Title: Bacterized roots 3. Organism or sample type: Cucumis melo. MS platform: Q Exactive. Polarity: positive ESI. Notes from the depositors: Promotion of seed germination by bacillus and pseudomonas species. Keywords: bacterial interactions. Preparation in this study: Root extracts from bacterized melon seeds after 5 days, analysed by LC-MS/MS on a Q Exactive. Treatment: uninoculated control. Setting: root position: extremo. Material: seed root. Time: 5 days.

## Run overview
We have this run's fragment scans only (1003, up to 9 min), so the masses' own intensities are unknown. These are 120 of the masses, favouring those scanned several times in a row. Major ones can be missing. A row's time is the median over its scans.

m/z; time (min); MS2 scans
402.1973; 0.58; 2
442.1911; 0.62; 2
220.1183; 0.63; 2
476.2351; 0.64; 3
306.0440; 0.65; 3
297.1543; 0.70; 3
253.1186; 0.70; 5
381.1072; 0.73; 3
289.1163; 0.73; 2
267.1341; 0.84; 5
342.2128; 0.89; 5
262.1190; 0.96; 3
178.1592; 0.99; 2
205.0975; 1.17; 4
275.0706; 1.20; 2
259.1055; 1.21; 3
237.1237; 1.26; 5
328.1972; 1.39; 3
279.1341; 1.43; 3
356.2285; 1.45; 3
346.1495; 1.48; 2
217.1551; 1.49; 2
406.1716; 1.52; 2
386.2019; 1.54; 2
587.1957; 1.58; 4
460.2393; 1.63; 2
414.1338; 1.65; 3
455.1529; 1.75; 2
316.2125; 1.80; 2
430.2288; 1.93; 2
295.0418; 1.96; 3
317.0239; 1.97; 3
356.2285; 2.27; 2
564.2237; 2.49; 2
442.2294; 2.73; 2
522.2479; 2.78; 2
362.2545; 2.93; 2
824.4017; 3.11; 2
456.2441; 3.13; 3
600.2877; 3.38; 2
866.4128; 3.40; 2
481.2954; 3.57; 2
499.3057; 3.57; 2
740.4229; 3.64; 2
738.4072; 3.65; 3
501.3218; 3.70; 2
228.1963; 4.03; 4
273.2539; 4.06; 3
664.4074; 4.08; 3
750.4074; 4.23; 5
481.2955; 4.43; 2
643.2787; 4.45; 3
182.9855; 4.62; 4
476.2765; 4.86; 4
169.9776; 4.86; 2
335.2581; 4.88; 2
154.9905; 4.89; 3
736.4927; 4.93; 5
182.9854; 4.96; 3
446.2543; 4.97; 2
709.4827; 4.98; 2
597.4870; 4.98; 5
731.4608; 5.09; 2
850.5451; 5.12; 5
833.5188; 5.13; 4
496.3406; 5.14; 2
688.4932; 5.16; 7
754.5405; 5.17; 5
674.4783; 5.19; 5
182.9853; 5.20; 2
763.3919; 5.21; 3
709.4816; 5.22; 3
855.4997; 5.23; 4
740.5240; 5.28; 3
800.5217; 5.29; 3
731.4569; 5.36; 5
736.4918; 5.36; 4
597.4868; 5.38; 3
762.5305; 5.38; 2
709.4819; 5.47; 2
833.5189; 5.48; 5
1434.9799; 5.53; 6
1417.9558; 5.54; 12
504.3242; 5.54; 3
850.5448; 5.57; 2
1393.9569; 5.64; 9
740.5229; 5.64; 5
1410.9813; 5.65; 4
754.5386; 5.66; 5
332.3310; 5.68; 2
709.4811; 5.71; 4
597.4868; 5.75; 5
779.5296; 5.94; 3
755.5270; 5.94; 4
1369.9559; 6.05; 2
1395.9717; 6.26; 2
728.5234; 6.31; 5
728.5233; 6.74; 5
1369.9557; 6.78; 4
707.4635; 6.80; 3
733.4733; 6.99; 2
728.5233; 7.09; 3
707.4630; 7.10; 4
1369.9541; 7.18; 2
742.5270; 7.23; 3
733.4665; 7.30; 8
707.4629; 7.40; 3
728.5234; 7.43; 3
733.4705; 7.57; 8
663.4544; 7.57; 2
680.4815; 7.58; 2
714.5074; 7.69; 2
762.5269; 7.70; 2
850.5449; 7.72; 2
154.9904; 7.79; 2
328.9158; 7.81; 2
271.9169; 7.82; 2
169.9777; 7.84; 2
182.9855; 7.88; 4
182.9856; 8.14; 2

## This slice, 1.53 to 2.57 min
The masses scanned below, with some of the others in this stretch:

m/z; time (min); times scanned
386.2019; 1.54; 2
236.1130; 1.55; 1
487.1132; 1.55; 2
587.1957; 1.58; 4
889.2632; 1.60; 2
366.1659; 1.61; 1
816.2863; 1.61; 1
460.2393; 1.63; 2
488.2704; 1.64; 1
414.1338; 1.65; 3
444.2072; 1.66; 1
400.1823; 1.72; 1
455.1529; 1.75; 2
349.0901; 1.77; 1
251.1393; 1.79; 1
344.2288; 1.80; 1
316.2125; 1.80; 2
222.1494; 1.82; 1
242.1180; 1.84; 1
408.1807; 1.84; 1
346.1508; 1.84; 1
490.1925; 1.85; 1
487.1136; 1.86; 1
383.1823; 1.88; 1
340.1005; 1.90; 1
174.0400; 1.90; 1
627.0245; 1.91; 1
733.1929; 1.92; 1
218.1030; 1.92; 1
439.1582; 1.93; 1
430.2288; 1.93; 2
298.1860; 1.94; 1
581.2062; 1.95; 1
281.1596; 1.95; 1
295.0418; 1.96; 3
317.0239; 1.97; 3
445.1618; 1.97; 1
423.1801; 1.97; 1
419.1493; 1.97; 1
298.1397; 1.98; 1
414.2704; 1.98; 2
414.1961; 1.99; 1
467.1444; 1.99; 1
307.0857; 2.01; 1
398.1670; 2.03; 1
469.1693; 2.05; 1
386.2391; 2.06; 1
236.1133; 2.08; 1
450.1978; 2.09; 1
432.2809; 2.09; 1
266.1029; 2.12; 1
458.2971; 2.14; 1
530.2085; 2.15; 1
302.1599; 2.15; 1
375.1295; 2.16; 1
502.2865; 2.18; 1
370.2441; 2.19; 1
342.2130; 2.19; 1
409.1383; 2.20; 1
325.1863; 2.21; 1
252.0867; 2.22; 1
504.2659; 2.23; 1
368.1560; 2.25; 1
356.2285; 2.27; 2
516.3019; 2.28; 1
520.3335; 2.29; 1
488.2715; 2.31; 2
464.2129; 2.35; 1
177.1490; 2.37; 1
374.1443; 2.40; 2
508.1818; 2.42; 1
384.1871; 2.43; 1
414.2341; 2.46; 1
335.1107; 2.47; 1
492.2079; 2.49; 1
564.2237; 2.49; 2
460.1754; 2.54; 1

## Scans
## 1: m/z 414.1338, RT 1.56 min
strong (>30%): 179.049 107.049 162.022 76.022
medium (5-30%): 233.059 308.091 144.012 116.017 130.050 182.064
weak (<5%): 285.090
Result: Ion formula C17H24N3O7S+; adduct and structure open.
Peak assignments:
76.022: C2H6NS+
107.049: C7H7O+
116.017: C4H6NOS+
130.050: C5H8NO3+
144.012: C5H6NO2S+
162.022: C5H8NO3S+
182.064: C9H12NOS+
285.090: C12H17N2O4S+
308.091: C10H18N3O6S+

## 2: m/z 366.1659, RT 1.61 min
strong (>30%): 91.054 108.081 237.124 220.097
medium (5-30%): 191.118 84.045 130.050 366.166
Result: Ion C17H24N3O6+, likely [M+H]+ of C17H23N3O6; structure open.
Possible structures for C17H23N3O6 [M+H]+ (probability):
NC(CCC(=O)NC(CCC(=O)NCc1ccccc1)C(=O)O)C(=O)O (in silico): 23%
none of these: 77%
Peak assignments:
84.045: C4H6NO+
91.054: C7H7+
108.081: C7H10N+
130.050: C5H8NO3+
191.118: C11H15N2O+
220.097: C12H14NO3+
237.124: C12H17N2O3+
366.166: C17H24N3O6+ precursor

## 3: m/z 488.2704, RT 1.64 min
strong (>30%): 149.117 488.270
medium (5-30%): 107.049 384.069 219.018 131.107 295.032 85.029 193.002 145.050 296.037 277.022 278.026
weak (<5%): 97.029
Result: Ion formula C20H42NO12+; adduct and structure open.
Peak assignments:
85.029: C4H5O2+
97.029: C5H5O2+
107.049: C7H7O+
131.107: C7H15O2+
145.050: C6H9O4+
149.117: C7H17O3+
488.270: C20H42NO12+ precursor

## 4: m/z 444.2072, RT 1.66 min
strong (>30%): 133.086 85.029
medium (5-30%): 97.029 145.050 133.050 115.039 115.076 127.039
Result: Ion C17H34NO12+, likely [M+NH4]+ of C17H30O12; structure open.
Peak assignments:
85.029: C4H5O2+
97.029: C5H5O2+
115.039: C5H7O3+
115.076: C6H11O2+
127.039: C6H7O3+
133.050: C5H9O4+
133.086: C6H13O3+
145.050: C6H9O4+

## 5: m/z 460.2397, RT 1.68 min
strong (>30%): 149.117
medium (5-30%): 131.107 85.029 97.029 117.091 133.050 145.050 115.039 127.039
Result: Ion C18H38NO12+, likely [M+NH4]+ of C18H34O12; structure open.
Peak assignments:
85.029: C4H5O2+
97.029: C5H5O2+
115.039: C5H7O3+
117.091: C6H13O2+
127.039: C6H7O3+
131.107: C7H15O2+
133.050: C5H9O4+
145.050: C6H9O4+
149.117: C7H17O3+

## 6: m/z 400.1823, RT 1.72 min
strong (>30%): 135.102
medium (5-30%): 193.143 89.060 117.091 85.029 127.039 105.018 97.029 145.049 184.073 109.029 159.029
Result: Ranked ion formulas (unconfirmed): C15H30NO11+, score 0.83. The first would be C15H26O11 as [M+NH4]+. Under C15H30NO11+: peaks explained: 193.143 C9H21O4+, 159.029 C6H7O5+, 145.049 C6H9O4+, 135.102 C6H15O3+, 127.039 C6H7O3+, 117.091 C6H13O2+, 109.029 C6H5O2+, 105.018 C3H5O4+, 97.029 C5H5O2+, 89.060 C4H9O2+, 85.029 C4H5O2+.

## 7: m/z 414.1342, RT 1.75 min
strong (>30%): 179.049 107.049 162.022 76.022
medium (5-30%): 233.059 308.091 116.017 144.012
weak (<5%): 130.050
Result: [M+H]+ of C17H23N3O7S; a weak lead is S-(4-Hydroxybenzyl)glutathione, NC(CCC(=O)NC(CSCc1ccc(O)cc1)C(=O)NCC(=O)O)C(=O)O or something close to it. Likely class: Carboxylic acids and derivatives.
Possible structures for C17H23N3O7S [M+H]+ (probability):
S-(4-Hydroxybenzyl)glutathione, NC(CCC(=O)NC(CSCc1ccc(O)cc1)C(=O)NCC(=O)O)C(=O)O: 17%
NC(CCC(=O)NC(CSCc1ccccc1O)C(=O)NCC(=O)O)C(=O)O: 3%
none of these: 80%
Peak assignments:
76.022: C2H6NS+
107.049: C7H7O+
116.017: C4H6NOS+
130.050: C5H8NO3+
144.012: C5H6NO2S+
162.022: C5H8NO3S+
308.091: C10H18N3O6S+

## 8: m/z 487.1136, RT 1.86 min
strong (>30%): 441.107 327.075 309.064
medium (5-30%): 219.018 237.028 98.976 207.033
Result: Reads as metal adduct ion.

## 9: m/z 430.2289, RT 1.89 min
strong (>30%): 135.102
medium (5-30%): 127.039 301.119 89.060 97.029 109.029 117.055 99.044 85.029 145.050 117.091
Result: Ion C17H36NO11+, likely [M+NH4]+ of C17H32O11; structure open.
Peak assignments:
85.029: C4H5O2+
89.060: C4H9O2+
97.029: C5H5O2+
99.044: C5H7O2+
109.029: C6H5O2+
117.055: C5H9O3+
117.091: C6H13O2+
127.039: C6H7O3+
135.102: C6H15O3+
145.050: C6H9O4+

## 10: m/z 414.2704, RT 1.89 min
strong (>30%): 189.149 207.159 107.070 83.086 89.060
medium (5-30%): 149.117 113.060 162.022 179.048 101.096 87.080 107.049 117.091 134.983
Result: Ranked ion formulas (unconfirmed): C18H40NO9+, score 0.84. The first would be C18H36O9 as [M+NH4]+. Under C18H40NO9+: peaks explained: 207.159 C10H23O4+, 189.149 C10H21O3+, 149.117 C7H17O3+, 117.091 C6H13O2+, 113.060 C6H9O2+, 107.070 C4H11O3+, 107.049 C7H7O+, 101.096 C6H13O+, 89.060 C4H9O2+, 87.080 C5H11O+, 83.086 C6H11+.

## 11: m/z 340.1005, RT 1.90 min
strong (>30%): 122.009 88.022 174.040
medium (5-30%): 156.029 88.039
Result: Small ions: 88.039 C3H6NO2+. Ranked ion formulas (unconfirmed): C11H22N3O5S2+, score 0.31.

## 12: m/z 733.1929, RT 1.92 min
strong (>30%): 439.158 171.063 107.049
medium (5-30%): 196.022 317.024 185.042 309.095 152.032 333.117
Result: Small ions: 107.049 C7H7O+. Ranked ion formulas (unconfirmed): C32H38NaO18+, score 0.42.

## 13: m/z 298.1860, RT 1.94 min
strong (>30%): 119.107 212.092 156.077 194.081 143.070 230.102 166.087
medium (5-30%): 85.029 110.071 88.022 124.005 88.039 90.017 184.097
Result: Small ions: 156.077 C6H10N3O2+, 119.107 C6H15O2+, 110.071 C5H8N3+, 88.039 C3H6NO2+, 85.029 C4H5O2+. Possible markers: 110.071 (histidine immonium).

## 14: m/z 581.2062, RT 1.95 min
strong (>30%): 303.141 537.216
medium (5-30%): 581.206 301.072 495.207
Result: Losses from the precursor: CO2 to 537.216, C3H2O3 to 495.207. Ranked ion formulas (unconfirmed): C22H38NaO16+, score 0.64. The first would be C22H38O16 as [M+Na]+. Under C22H38NaO16+: assigned ions: 537.216 C21H38NaO14+, 303.141 C12H24NaO7+, 301.072 C16H13O6+.

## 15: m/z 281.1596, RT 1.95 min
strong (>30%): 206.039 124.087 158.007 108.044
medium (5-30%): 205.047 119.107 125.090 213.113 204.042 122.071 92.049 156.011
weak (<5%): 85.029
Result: Best ion formula, uncertain: C12H25O7+. Some main peaks are unassigned, so the spectrum may be mixed.

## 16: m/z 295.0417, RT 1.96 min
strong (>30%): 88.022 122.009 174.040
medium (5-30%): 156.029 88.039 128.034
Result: Best ion formula, uncertain: C9H15N2O5S2+. Another ion of the same compound would help confirm this.
Peak assignments:
88.022: C3H6NS+
88.039: C3H6NO2+
128.034: C5H6NO3+
156.029: C6H6NO4+

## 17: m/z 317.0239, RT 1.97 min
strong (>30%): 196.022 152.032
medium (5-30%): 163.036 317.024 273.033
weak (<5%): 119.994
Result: Best ion formula, uncertain: C9H14N2NaO5S2+. Likely class: Carboxylic acids and derivatives.
Peak assignments:
119.994: C3H6NS2+
152.032: C5H7NNaO3+
273.033: C8H14N2NaO3S2+ (CO2 lost)
317.024: C9H14N2NaO5S2+ precursor

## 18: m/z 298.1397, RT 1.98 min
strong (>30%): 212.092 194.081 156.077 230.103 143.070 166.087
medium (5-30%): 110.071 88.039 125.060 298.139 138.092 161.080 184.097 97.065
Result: Ranked ion formulas (unconfirmed): C13H20N3O5+, score 0.56. The first would be C13H19N3O5 as [M+H]+. Under C13H20N3O5+: peaks explained: 230.103 C10H16NO5+, 212.092 C10H14NO4+, 194.081 C10H12NO3+, 184.097 C9H14NO3+, 166.087 C9H12NO2+, 161.080 C7H13O4+, 156.077 C6H10N3O2+, 143.070 C7H11O3+, 138.092 C8H12NO+, 125.060 C7H9O2+, 110.071 C5H8N3+, 97.065 C6H9O+, 88.039 C3H6NO2+.

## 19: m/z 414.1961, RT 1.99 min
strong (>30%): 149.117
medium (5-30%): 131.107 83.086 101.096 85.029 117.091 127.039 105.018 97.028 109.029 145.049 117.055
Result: Small ions: 149.117 C7H17O3+, 131.107 C7H15O2+, 127.039 C6H7O3+, 117.091 C6H13O2+, 117.055 C5H9O3+, 109.029 C6H5O2+, 105.018 C3H5O4+, 101.096 C6H13O+, 97.028 C5H5O2+, 85.029 C4H5O2+, 83.086 C6H11+. Ranked ion formulas (unconfirmed): C16H32NO11+, score 0.28.

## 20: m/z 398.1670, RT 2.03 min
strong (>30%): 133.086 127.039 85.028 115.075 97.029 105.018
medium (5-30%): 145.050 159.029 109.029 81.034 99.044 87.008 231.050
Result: Small ions: 133.086 C6H13O3+, 127.039 C6H7O3+, 115.075 C6H11O2+, 109.029 C6H5O2+, 105.018 C3H5O4+, 99.044 C5H7O2+, 97.029 C5H5O2+, 87.008 C3H3O3+, 85.028 C4H5O2+, 81.034 C5H5O+. Possible markers: 133.086 (polyethylene glycol unit). Ranked ion formulas (unconfirmed): C16H32NO6S2+, score 0.11.

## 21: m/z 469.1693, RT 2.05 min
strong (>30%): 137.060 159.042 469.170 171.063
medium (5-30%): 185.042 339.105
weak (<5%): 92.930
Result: [M+Na]+ of C20H30O11; probably CCC(C)(O)C(O)C(=O)OCc1ccc(OC2OC(CO)C(O)C(O)C2O)c(OC)c1 or a near isomer. Likely class: Organooxygen compounds.
Possible structures for C20H30O11 [M+Na]+ (probability):
CCC(C)(O)C(O)C(=O)OCc1ccc(OC2OC(CO)C(O)C(O)C2O)c(OC)c1: 23%
none of these: 77%
Peak assignments:
137.060: C8H9O2+
159.042: C8H8NaO2+
171.063: C6H12NaO4+
185.042: C6H10NaO5+
339.105: C14H20NaO8+
469.170: C20H30NaO11+ precursor

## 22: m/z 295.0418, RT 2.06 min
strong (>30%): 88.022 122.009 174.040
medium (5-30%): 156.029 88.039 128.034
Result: Best ion formula, uncertain: C9H15N2O5S2+. Another ion of the same compound would help confirm this.
Peak assignments:
88.022: C3H6NS+
88.039: C3H6NO2+
128.034: C5H6NO3+
156.029: C6H6NO4+

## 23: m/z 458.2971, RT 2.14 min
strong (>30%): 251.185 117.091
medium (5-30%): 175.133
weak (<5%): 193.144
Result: Ranked ion formulas (unconfirmed): C20H44NO10+, score 0.75. The first would be C20H40O10 as [M+NH4]+. Under C20H44NO10+: fragments: 251.185 C12H27O5+, 193.144 C9H21O4+, 175.133 C9H19O3+, 117.091 C6H13O2+.

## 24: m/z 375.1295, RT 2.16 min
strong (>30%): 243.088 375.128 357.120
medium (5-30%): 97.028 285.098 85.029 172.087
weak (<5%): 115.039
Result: Losses from the precursor: C5H8O4 to 243.088. Small ions: 172.087 C10H10N3+, 97.028 C5H5O2+, 85.029 C4H5O2+. Ranked ion formulas (unconfirmed): C17H19N4O6+, score 0.25.

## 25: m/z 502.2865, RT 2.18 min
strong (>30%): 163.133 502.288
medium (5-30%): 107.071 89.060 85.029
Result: Best ion formula, uncertain: C21H44NO12+.
Peak assignments:
85.029: C4H5O2+
89.060: C4H9O2+
107.071: C4H11O3+
163.133: C8H19O3+
502.288: C21H44NO12+ precursor

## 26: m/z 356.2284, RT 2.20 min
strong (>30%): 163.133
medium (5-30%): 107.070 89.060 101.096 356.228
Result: Best ion formula, uncertain: C15H34NO8+.
Peak assignments:
89.060: C4H9O2+
101.096: C6H13O+
107.070: C4H11O3+
163.133: C8H19O3+
356.228: C15H34NO8+ precursor

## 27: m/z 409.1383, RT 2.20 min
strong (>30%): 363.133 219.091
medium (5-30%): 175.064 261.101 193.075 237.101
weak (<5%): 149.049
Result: Reads as metal adduct ion.

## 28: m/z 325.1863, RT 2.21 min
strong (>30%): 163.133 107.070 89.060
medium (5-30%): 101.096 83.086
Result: [M+H]+ of C14H28O8; probably CCCCOCCOCCOC1OC(CO)C(O)C(O)C1O or a near isomer.
Peak assignments:
83.086: C6H11+
89.060: C4H9O2+
101.096: C6H13O+
107.070: C4H11O3+
163.133: C8H19O3+

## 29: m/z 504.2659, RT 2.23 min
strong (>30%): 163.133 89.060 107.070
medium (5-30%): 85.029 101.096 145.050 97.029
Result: Ranked ion formulas (unconfirmed): C20H42NO13+, score 0.86. The first would be C20H38O13 as [M+NH4]+. Under C20H42NO13+: peaks explained: 163.133 C8H19O3+, 145.050 C6H9O4+, 107.070 C4H11O3+, 101.096 C6H13O+, 97.029 C5H5O2+, 89.060 C4H9O2+, 85.029 C4H5O2+.

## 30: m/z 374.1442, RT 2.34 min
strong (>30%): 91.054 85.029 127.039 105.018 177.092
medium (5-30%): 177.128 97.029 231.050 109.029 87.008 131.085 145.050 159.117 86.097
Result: [M+NH4]+ of C16H20O9; a weak lead is O=C(O)CC(=O)OCC1OC(OCc2ccccc2)C(O)C(O)C1O or something close to it.
Peak assignments:
85.029: C4H5O2+
87.008: C3H3O3+
91.054: C7H7+
97.029: C5H5O2+
105.018: C3H5O4+
109.029: C6H5O2+
127.039: C6H7O3+
131.085: C10H11+
145.050: C6H9O4+
159.117: C12H15+
177.092: C11H13O2+
177.128: C12H17O+
231.050: C9H11O7+

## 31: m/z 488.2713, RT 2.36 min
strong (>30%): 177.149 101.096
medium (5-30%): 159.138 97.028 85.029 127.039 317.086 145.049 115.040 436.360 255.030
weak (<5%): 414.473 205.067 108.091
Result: Best ion formula, uncertain: C20H42NO12+.
Peak assignments:
85.029: C4H5O2+
97.028: C5H5O2+
101.096: C6H13O+
115.040: C5H7O3+
127.039: C6H7O3+
145.049: C6H9O4+
159.138: C9H19O2+
177.149: C9H21O3+

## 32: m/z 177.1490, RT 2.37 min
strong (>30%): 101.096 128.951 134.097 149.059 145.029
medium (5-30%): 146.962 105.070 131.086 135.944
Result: Best ion formula, uncertain: C9H21O3+. This spectrum alone may not be enough to confirm it.

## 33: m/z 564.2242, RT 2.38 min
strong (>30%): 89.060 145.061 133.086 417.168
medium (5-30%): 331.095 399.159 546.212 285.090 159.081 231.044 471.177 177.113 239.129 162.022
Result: Losses from the precursor: H2O to 546.212. Small ions: 145.061 C5H9N2O3+, 133.086 C6H13O3+, 89.060 C4H9O2+. Possible markers: 133.086 (polyethylene glycol unit), 89.060 (polyethylene glycol unit). Ranked ion formulas (unconfirmed): C24H34N7O7S+, score 0.10.

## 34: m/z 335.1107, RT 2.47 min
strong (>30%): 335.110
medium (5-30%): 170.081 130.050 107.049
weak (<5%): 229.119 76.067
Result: Small ions: 170.081 C8H12NO3+, 130.050 C5H8NO3+, 107.049 C7H7O+.

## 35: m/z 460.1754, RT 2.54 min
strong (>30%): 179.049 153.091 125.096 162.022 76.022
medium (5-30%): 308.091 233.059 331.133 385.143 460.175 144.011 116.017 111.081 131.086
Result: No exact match. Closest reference: *NC(CCC(=O)NC(CS)C(=O)NCC(=O)O)C(=O)O with * = one 10:2 acyl chain ([M+H]+ 458.1955), shifted by +1.9793 (+O -CH2). So [M+H]+ of C19H29N3O8S. The link is tentative.
Peak assignments:
76.022: C2H6NS+
125.096: C8H13O+
144.011: C5H6NO2S+
153.091: C9H13O2+
162.022: C5H8NO3S+
460.175: C19H30N3O8S+ precursor

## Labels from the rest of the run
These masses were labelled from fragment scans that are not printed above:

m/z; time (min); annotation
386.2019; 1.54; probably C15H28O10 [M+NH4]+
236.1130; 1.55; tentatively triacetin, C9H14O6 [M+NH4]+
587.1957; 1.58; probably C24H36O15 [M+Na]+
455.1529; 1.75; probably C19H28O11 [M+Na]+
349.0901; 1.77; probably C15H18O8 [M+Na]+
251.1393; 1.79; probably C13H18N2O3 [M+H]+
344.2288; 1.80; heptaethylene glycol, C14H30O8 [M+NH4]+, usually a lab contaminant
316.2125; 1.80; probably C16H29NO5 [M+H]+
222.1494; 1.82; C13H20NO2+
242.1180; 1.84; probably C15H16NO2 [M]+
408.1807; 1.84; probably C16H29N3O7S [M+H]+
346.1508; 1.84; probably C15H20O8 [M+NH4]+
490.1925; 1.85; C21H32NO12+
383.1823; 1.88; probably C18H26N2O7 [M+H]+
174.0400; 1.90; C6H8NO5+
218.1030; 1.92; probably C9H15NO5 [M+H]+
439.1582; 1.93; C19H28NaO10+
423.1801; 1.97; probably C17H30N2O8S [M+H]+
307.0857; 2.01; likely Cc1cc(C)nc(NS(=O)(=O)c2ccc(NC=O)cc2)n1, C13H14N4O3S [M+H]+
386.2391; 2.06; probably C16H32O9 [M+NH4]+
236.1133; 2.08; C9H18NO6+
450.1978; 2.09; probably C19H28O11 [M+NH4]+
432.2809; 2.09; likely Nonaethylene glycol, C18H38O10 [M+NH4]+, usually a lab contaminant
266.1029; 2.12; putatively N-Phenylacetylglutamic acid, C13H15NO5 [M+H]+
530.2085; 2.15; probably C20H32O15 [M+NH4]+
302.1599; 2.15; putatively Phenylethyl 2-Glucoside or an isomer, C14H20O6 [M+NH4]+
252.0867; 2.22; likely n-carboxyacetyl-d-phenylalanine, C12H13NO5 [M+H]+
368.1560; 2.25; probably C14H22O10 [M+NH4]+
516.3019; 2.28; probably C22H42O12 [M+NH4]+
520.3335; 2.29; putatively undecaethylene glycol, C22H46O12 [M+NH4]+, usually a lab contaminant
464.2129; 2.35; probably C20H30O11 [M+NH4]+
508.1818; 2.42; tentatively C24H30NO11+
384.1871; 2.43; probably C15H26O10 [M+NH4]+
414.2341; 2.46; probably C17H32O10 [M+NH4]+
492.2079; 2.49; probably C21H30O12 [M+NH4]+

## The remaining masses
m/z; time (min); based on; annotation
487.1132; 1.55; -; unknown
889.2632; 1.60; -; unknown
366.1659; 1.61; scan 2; probably C17H23N3O6 [M+H]+
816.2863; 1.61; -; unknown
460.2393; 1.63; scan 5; probably C18H34O12 [M+NH4]+
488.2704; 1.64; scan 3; C20H42NO12+
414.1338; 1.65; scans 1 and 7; tentatively S-(4-Hydroxybenzyl)glutathione or an isomer, C17H23N3O7S [M+H]+
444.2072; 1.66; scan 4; probably C17H30O12 [M+NH4]+
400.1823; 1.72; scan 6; unknown
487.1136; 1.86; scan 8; probably a metal adduct ion
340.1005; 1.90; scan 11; unknown
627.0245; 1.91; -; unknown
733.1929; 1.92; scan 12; unknown
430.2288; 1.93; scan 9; probably C17H32O11 [M+NH4]+
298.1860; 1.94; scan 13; unknown
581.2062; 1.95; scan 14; unknown
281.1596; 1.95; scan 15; tentatively C12H25O7+ (the spectrum may be mixed)
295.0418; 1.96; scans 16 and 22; tentatively C9H15N2O5S2+
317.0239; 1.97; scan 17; tentatively C9H14N2NaO5S2+
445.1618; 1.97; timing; probably [M+Na]+ of the molecule that gives 423.1801 (C17H30N2O8S)
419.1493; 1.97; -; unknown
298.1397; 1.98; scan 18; unknown
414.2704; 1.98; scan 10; unknown
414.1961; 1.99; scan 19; unknown
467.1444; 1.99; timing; probably [M+2Na-H]+ of the molecule that gives 423.1801 (C17H30N2O8S)
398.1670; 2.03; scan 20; unknown
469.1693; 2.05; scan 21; likely CCC(C)(O)C(O)C(=O)OCc1ccc(OC2OC(CO)C(O)C(O)C2O)c(OC)c1 or an isomer, C20H30O11 [M+Na]+
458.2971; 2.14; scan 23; unknown
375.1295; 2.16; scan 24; unknown
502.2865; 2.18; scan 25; tentatively C21H44NO12+
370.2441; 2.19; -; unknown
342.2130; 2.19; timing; probably [M+NH4]+ of the molecule that gives 325.1863 (likely CCCCOCCOCCOC1OC(CO)C(O)C(O)C1O or an isomer), usually a lab contaminant
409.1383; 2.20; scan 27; probably a metal adduct ion
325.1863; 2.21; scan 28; likely CCCCOCCOCCOC1OC(CO)C(O)C(O)C1O or an isomer, C14H28O8 [M+H]+, usually a lab contaminant
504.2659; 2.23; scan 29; unknown
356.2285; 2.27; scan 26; tentatively C15H34NO8+
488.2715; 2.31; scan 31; tentatively C20H42NO12+
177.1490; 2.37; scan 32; tentatively C9H21O3+
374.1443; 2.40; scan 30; tentatively O=C(O)CC(=O)OCC1OC(OCc2ccccc2)C(O)C(O)C1O or an isomer, C16H20O9 [M+NH4]+
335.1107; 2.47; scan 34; unknown
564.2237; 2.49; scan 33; unknown
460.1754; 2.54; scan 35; probably C19H29N3O8S [M+H]+

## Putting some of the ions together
- At 1.97 min, 3 masses probably come from one molecule, C17H30N2O8S: 423.1801 [M+H]+, 445.1618 [M+Na]+ and 467.1444 [M+2Na-H]+.
- At 2.21 min, 2 masses probably come from one molecule, likely CCCCOCCOCCOC1OC(CO)C(O)C(O)C1O or an isomer (C14H28O8), usually a lab contaminant: 325.1863 [M+H]+ and 342.2130 [M+NH4]+.